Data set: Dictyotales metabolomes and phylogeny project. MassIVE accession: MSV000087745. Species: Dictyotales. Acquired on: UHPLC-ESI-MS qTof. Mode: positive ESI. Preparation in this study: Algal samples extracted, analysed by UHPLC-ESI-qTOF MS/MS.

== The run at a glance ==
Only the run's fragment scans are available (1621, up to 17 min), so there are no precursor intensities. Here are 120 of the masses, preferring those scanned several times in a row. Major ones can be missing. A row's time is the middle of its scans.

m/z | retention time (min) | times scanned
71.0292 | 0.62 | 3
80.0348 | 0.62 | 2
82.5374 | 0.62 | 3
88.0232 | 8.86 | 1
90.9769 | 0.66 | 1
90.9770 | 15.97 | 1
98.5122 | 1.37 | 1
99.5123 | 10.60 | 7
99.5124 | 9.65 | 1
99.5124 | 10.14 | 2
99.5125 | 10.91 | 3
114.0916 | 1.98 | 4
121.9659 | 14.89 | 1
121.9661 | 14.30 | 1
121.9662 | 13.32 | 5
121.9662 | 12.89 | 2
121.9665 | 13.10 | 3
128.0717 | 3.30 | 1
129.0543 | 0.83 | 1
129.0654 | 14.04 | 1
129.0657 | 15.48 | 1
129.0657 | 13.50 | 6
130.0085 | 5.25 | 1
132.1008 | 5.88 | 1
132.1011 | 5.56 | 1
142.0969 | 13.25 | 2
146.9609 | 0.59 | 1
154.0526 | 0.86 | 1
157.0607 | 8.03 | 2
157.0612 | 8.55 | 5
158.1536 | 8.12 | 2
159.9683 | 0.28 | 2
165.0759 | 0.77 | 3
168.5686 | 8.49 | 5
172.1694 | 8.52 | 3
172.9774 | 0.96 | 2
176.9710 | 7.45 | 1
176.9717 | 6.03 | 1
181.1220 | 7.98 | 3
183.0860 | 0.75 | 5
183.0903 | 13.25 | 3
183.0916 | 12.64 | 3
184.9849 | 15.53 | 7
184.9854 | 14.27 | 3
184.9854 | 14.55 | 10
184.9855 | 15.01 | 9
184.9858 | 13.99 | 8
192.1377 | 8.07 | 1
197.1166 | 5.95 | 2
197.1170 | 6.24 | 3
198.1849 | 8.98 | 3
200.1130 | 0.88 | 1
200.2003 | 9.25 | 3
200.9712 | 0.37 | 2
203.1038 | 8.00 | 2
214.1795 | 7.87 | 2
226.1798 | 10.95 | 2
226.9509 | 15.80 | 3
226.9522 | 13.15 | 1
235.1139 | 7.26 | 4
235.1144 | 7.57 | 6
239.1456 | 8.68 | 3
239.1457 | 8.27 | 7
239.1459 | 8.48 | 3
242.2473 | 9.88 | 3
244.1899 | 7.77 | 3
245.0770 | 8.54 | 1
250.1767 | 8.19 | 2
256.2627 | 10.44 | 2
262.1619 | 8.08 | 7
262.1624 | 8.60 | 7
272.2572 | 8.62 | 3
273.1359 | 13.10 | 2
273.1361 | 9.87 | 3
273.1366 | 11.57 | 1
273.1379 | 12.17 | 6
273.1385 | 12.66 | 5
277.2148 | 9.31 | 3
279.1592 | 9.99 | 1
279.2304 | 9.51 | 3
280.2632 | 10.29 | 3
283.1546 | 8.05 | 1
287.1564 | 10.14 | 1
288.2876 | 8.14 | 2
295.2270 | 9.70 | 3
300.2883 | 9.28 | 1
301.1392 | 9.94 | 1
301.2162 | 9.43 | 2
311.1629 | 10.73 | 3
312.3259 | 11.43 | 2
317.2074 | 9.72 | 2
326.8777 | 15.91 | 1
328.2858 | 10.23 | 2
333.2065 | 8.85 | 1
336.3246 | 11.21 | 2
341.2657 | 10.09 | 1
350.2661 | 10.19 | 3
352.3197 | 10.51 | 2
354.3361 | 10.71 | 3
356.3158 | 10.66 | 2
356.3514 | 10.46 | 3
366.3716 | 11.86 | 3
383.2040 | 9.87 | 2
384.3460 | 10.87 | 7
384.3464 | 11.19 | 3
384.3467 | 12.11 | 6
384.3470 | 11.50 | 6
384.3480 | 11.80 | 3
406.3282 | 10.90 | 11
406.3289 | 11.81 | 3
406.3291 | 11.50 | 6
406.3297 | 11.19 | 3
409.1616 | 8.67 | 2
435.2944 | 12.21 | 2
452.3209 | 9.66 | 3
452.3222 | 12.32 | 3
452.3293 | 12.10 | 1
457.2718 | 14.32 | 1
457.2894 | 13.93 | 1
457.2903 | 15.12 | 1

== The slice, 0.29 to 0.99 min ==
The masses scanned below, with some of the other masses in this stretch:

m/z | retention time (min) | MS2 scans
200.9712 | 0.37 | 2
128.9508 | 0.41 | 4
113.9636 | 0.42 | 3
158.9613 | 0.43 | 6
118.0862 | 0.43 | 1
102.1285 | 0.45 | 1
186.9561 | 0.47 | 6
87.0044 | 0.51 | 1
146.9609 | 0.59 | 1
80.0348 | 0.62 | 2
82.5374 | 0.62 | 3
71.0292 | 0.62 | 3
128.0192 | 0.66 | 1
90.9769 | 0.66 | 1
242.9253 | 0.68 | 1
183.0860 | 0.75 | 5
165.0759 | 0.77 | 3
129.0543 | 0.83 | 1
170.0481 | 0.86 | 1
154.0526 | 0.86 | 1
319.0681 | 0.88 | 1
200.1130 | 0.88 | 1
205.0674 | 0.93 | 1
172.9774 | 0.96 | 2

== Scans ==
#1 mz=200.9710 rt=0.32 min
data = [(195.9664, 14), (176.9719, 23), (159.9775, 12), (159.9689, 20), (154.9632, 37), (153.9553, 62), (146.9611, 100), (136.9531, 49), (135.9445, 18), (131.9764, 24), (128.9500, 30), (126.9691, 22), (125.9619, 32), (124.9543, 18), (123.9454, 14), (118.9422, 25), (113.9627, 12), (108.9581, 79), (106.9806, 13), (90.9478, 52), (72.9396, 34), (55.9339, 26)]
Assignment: Likely inorganic or metal-containing ion.

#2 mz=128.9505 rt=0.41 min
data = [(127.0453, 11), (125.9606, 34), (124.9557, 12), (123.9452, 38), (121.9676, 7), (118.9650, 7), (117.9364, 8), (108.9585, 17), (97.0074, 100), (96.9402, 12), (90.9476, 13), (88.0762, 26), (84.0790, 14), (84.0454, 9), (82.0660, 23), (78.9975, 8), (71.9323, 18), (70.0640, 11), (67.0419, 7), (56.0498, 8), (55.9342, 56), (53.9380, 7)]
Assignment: Unassigned.

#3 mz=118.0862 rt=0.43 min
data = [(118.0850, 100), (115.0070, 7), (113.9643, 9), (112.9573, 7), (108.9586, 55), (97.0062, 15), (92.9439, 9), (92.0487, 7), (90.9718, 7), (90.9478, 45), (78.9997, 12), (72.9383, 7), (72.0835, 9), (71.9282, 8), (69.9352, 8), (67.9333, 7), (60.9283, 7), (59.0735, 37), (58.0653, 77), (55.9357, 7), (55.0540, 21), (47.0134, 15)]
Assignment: Composition C5H12NO2+; not identified further.

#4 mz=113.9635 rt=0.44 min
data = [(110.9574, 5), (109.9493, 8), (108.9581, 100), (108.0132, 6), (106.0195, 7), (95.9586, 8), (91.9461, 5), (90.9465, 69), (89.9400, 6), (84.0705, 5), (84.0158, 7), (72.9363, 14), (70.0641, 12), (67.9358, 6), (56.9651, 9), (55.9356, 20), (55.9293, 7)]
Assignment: Likely inorganic or metal-containing ion.

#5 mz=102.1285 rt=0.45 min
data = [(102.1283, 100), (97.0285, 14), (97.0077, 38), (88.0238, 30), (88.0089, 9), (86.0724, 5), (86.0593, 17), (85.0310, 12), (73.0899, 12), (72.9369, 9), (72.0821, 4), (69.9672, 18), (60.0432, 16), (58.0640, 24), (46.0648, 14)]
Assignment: Low-mass fragments fit 46.0648 C2H8N+.

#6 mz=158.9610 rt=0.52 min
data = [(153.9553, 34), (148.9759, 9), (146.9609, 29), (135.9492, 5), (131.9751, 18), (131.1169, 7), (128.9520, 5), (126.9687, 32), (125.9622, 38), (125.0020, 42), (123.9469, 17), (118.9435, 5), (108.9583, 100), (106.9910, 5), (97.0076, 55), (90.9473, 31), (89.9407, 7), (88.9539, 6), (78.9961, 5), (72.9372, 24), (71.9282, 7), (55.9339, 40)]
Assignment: Likely inorganic or metal-containing ion.

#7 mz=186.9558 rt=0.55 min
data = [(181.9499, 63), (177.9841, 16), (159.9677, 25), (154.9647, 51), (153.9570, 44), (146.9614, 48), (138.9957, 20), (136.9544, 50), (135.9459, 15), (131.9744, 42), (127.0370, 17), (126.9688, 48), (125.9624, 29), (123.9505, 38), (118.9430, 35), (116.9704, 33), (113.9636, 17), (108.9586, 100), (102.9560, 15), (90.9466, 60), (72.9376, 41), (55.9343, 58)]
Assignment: Likely inorganic or metal-containing ion.

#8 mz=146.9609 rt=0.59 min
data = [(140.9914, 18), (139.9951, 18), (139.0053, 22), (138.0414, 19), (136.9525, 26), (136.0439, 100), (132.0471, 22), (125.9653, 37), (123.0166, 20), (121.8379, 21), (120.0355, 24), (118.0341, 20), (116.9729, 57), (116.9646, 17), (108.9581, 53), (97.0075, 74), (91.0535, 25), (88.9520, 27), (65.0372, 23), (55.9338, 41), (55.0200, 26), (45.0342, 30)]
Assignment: Tentative composition C2H5Cl2O3+. Another ion of the same compound would help confirm this. Some main peaks are unassigned, so the spectrum may be mixed.

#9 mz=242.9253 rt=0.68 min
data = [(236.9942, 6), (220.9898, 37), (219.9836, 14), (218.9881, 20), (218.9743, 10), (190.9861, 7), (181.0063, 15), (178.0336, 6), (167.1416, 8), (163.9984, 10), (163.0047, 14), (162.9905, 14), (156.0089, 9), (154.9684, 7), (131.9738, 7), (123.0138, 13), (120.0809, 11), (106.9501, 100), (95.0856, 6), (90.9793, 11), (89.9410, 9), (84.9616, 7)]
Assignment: Likely inorganic or metal-containing ion. This scan alone may not settle the call.

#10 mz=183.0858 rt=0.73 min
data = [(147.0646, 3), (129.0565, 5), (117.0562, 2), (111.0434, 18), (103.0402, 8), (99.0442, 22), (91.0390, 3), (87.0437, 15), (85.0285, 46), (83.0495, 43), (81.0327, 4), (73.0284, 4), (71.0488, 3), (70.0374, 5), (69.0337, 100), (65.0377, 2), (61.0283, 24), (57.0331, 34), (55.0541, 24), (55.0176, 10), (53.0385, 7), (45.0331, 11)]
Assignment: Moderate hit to Mannitol, OCC(O)C(O)C(O)C(O)CO; C6H14O6 as [M+H]+. The formula is firmer than the structure. No standard was run, so an isomer is possible. Belongs to Organic oxygen compounds / Organooxygen compounds.
Peak assignments:
- 53.0385 C4H5+
- 55.0176 C3H3O+
- 55.0541 C4H7+
- 57.0331 C3H5O+
- 61.0283 C2H5O2+
- 65.0377 C5H5+
- 69.0337 C4H5O+
- 71.0488 C4H7O+
- 73.0284 C3H5O2+
- 81.0327 C5H5O+
- 83.0495 C5H7O+
- 85.0285 C4H5O2+
- 87.0437 C4H7O2+
- 91.0390 C3H7O3+ (C3H8O3 lost)
- 99.0442 C5H7O2+
- 111.0434 C6H7O2+
- 147.0646 C6H11O4+ (2 H2O lost)

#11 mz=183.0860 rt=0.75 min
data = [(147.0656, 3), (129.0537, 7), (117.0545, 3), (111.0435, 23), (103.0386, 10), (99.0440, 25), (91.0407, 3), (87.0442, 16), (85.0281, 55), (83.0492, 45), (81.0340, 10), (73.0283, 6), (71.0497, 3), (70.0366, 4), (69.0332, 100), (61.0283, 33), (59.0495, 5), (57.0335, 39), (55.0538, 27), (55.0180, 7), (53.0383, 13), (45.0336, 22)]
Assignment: [M+H]+ of C6H14O6. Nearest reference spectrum Mannitol, OCC(O)C(O)C(O)C(O)CO; the fit is partial, so an isomer is as likely. Belongs to Organic oxygen compounds > Organooxygen compounds.
Peak assignments:
- 53.0383 C4H5+
- 55.0180 C3H3O+
- 55.0538 C4H7+
- 57.0335 C3H5O+
- 59.0495 C3H7O+
- 61.0283 C2H5O2+
- 69.0332 C4H5O+
- 71.0497 C4H7O+
- 73.0283 C3H5O2+
- 81.0340 C5H5O+
- 83.0492 C5H7O+
- 85.0281 C4H5O2+
- 87.0442 C4H7O2+
- 99.0440 C5H7O2+
- 103.0386 C4H7O3+
- 111.0435 C6H7O2+
- 117.0545 C5H9O3+
- 129.0537 C6H9O3+ (3 H2O lost)
- 147.0656 C6H11O4+ (2 H2O lost)

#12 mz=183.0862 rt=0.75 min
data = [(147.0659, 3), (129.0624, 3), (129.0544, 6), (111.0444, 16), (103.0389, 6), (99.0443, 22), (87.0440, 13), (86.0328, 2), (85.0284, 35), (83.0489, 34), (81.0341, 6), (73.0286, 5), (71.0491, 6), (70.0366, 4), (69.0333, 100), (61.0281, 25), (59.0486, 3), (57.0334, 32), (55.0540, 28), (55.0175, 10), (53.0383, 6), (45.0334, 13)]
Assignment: Tentative: Mannitol (C6H14O6, [M+H]+), OCC(O)C(O)C(O)C(O)CO, or a close isomer. A positional isomer or stereoisomer could give the same spectrum. Compound class: Organic oxygen compounds > Organooxygen compounds.
Peak assignments:
- 53.0383 C4H5+
- 55.0175 C3H3O+
- 55.0540 C4H7+
- 57.0334 C3H5O+
- 59.0486 C3H7O+
- 61.0281 C2H5O2+
- 69.0333 C4H5O+
- 71.0491 C4H7O+
- 73.0286 C3H5O2+
- 81.0341 C5H5O+
- 83.0489 C5H7O+
- 85.0284 C4H5O2+
- 87.0440 C4H7O2+
- 99.0443 C5H7O2+
- 103.0389 C4H7O3+
- 111.0444 C6H7O2+
- 129.0544 C6H9O3+ (3 H2O lost)
- 147.0659 C6H11O4+ (2 H2O lost)

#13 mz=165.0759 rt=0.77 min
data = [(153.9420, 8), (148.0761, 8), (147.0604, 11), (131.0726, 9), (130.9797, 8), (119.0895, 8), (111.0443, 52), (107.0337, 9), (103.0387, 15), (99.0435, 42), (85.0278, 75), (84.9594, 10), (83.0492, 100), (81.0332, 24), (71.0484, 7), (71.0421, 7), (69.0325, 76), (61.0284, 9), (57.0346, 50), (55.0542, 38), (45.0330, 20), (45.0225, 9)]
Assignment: Comes out with scan 10, and together they fit one molecule, C6H14O6, as [M+H]+ there and [M+H-H2O]+ here. The ion is then C6H13O5+.
Peak assignments:
- 45.0330 C2H5O+
- 55.0542 C4H7+
- 61.0284 C2H5O2+
- 69.0325 C4H5O+
- 71.0484 C4H7O+ (C2H6O4 lost)
- 81.0332 C5H5O+
- 83.0492 C5H7O+
- 85.0278 C4H5O2+
- 99.0435 C5H7O2+
- 103.0387 C4H7O3+ (C2H6O2 lost)
- 107.0337 C3H7O4+ (C3H6O lost)
- 111.0443 C6H7O2+ (3 H2O lost)

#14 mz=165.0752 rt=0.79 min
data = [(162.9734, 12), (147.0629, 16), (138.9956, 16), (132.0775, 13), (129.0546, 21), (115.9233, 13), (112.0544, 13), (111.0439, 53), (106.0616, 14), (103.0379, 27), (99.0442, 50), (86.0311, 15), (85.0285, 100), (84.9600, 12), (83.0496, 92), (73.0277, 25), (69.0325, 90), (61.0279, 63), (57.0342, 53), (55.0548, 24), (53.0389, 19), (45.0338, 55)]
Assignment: Elutes with scan 10, and together they fit one molecule, C6H14O6, as [M+H]+ there and [M+H-H2O]+ here. That would make the ion C6H13O5+.
Peak assignments:
- 45.0338 C2H5O+
- 53.0389 C4H5+
- 55.0548 C4H7+
- 57.0342 C3H5O+
- 61.0279 C2H5O2+
- 69.0325 C4H5O+
- 73.0277 C3H5O2+ (C3H8O3 lost)
- 83.0496 C5H7O+
- 85.0285 C4H5O2+
- 99.0442 C5H7O2+
- 111.0439 C6H7O2+ (3 H2O lost)
- 129.0546 C6H9O3+ (2 H2O lost)

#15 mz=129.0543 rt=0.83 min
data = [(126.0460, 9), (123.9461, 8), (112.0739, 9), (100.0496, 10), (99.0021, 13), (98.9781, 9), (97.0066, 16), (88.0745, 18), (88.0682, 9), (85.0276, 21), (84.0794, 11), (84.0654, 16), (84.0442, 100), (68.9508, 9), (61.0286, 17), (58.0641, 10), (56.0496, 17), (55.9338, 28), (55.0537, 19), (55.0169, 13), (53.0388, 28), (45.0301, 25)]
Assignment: Precursor loses C2H2O3 to 55.0537. Low-mass fragments fit 85.0276 C4H5O2+, 84.0442 C4H6NO+, 61.0286 C2H5O2+, 56.0496 C3H6N+, 55.0537 C4H7+, 55.0169 C3H3O+, 53.0388 C4H5+.

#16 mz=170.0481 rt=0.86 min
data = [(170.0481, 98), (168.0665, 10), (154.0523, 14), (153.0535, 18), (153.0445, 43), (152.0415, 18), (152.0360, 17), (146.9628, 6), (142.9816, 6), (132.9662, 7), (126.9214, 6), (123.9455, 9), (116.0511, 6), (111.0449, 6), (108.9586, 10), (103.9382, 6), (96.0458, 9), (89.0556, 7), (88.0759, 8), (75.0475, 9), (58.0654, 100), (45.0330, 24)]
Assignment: Tentative composition C4H12NO4S+. This spectrum alone may not be enough to confirm it.
Structure candidates for C4H11NO4S [M+H]+, most likely first:
- 0.39 2-(2-hydroxyethylamino)ethanesulfonic acid, O=S(=O)(O)CCNCCO
- 0.61 other
Peak assignments:
- 45.0330 C2H5O+
- 58.0654 C3H8N+
- 88.0759 C4H10NO+ (H2O3S lost)
- 170.0481 C4H12NO4S+ (precursor)

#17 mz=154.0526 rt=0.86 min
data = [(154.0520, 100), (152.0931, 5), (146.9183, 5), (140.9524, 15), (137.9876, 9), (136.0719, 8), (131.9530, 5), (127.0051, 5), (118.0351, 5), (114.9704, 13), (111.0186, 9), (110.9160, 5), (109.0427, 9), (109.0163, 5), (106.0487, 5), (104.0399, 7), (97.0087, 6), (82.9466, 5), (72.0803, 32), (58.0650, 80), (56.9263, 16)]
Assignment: Tentatively 2-(Dimethylamino)ethanesulfonic acid, CN(C)CCS(=O)(=O)O (C4H11NO3S, [M+H]+). Likely class: Organic sulfonic acids and derivatives. This scan alone may not settle the call.
Structure candidates for C4H11NO3S [M+H]+, most likely first:
- 0.69 2-(Dimethylamino)ethanesulfonic acid, CN(C)CCS(=O)(=O)O
- 0.31 other
Peak assignments:
- 58.0650 C3H8N+ (CH4O3S lost)
- 72.0803 C4H10N+ (H2O3S lost)
- 154.0520 C4H12NO3S+ (precursor)

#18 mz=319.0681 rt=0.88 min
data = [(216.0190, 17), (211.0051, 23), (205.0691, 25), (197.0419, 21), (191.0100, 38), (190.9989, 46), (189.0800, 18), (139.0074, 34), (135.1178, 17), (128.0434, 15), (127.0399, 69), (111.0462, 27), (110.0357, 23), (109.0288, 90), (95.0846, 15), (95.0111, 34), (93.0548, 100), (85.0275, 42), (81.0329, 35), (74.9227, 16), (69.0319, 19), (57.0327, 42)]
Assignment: Tentative composition C9H19O10S+. This scan alone may not settle the call.

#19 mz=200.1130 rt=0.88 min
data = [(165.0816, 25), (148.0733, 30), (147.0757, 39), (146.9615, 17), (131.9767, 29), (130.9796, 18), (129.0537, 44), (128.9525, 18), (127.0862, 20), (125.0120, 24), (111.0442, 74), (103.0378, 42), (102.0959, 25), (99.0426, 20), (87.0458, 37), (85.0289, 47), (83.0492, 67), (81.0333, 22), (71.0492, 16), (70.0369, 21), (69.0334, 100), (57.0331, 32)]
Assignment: Tentative composition C6H18NO6+.

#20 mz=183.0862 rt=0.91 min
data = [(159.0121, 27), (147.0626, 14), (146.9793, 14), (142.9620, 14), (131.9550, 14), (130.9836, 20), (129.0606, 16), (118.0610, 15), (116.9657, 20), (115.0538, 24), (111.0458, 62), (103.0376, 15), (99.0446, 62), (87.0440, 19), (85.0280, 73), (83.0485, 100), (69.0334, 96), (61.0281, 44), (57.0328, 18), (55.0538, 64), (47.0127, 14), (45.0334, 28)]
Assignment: Tentative: Mannitol (C6H14O6, [M+H]+), OCC(O)C(O)C(O)C(O)CO, or a close isomer. (Organooxygen compounds).
Peak assignments:
- 55.0538 C4H7+
- 57.0328 C3H5O+
- 61.0281 C2H5O2+
- 69.0334 C4H5O+
- 83.0485 C5H7O+
- 85.0280 C4H5O2+
- 87.0440 C4H7O2+
- 99.0446 C5H7O2+

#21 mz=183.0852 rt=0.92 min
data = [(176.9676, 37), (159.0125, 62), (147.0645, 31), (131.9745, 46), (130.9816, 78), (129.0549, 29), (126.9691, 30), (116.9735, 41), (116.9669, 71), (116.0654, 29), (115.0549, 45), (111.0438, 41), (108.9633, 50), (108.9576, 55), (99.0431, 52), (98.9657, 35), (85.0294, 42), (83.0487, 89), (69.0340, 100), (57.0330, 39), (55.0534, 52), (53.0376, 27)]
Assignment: Precursor loses 2 H2O to 147.0645, 3 H2O to 129.0549. Low-mass fragments fit 69.0340 C4H5O+, 57.0330 C3H5O+.

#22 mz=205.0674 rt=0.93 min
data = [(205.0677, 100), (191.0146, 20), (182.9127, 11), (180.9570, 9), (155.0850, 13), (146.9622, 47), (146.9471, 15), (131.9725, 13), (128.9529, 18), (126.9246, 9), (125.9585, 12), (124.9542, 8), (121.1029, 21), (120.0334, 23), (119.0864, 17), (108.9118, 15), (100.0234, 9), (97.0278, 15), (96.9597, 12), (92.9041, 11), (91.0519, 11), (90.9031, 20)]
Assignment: Tentative composition C6H14NaO6+. This scan alone may not settle the call. Some main peaks are unassigned, so the spectrum may be mixed.

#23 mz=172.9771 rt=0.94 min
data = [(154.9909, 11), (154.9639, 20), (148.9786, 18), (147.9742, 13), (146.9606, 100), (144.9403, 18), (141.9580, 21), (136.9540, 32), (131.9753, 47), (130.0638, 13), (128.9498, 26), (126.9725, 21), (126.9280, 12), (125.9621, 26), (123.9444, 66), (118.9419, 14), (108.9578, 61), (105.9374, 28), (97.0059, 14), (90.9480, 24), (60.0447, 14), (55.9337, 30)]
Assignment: Likely inorganic or metal-containing ion.

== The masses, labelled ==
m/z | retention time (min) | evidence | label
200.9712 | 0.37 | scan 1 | probably an inorganic or metal-containing ion
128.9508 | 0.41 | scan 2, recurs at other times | unlabelled (perhaps background, or a peak's tail)
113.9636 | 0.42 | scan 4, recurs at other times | probably an inorganic or metal-containing ion (perhaps background, or a peak's tail)
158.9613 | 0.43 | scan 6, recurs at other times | probably an inorganic or metal-containing ion (perhaps background, or a peak's tail)
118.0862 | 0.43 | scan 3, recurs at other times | probably C5H12NO2+ (perhaps background, or a peak's tail)
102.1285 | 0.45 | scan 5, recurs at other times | unlabelled (perhaps background, or a peak's tail)
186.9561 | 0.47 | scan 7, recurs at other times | probably an inorganic or metal-containing ion (perhaps background, or a peak's tail)
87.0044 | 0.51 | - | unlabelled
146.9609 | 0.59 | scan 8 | tentatively C2H5Cl2O3+ (the spectrum may be mixed)
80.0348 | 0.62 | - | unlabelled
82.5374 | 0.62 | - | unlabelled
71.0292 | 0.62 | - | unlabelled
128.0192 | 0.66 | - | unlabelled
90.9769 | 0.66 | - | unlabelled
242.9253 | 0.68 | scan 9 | probably an inorganic or metal-containing ion
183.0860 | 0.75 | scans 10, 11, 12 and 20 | tentatively Mannitol or an isomer, C6H14O6 [M+H]+
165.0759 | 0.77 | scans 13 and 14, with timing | probably [M+H-H2O]+ of the molecule that gives 183.0860 (tentatively Mannitol or an isomer)
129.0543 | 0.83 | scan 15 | unlabelled
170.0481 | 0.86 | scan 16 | tentatively C4H12NO4S+
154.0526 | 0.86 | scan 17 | tentatively 2-(Dimethylamino)ethanesulfonic acid, C4H11NO3S [M+H]+, usually a lab contaminant
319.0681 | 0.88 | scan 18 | tentatively C9H19O10S+
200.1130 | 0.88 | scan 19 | tentatively C6H18NO6+
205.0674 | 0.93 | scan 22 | tentatively C6H14NaO6+ (the spectrum may be mixed)
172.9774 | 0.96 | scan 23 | probably an inorganic or metal-containing ion

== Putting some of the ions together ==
- At 0.75 min, 2 masses probably come from one molecule, tentatively Mannitol or an isomer (C6H14O6): 183.0860 [M+H]+ and 165.0759 [M+H-H2O]+.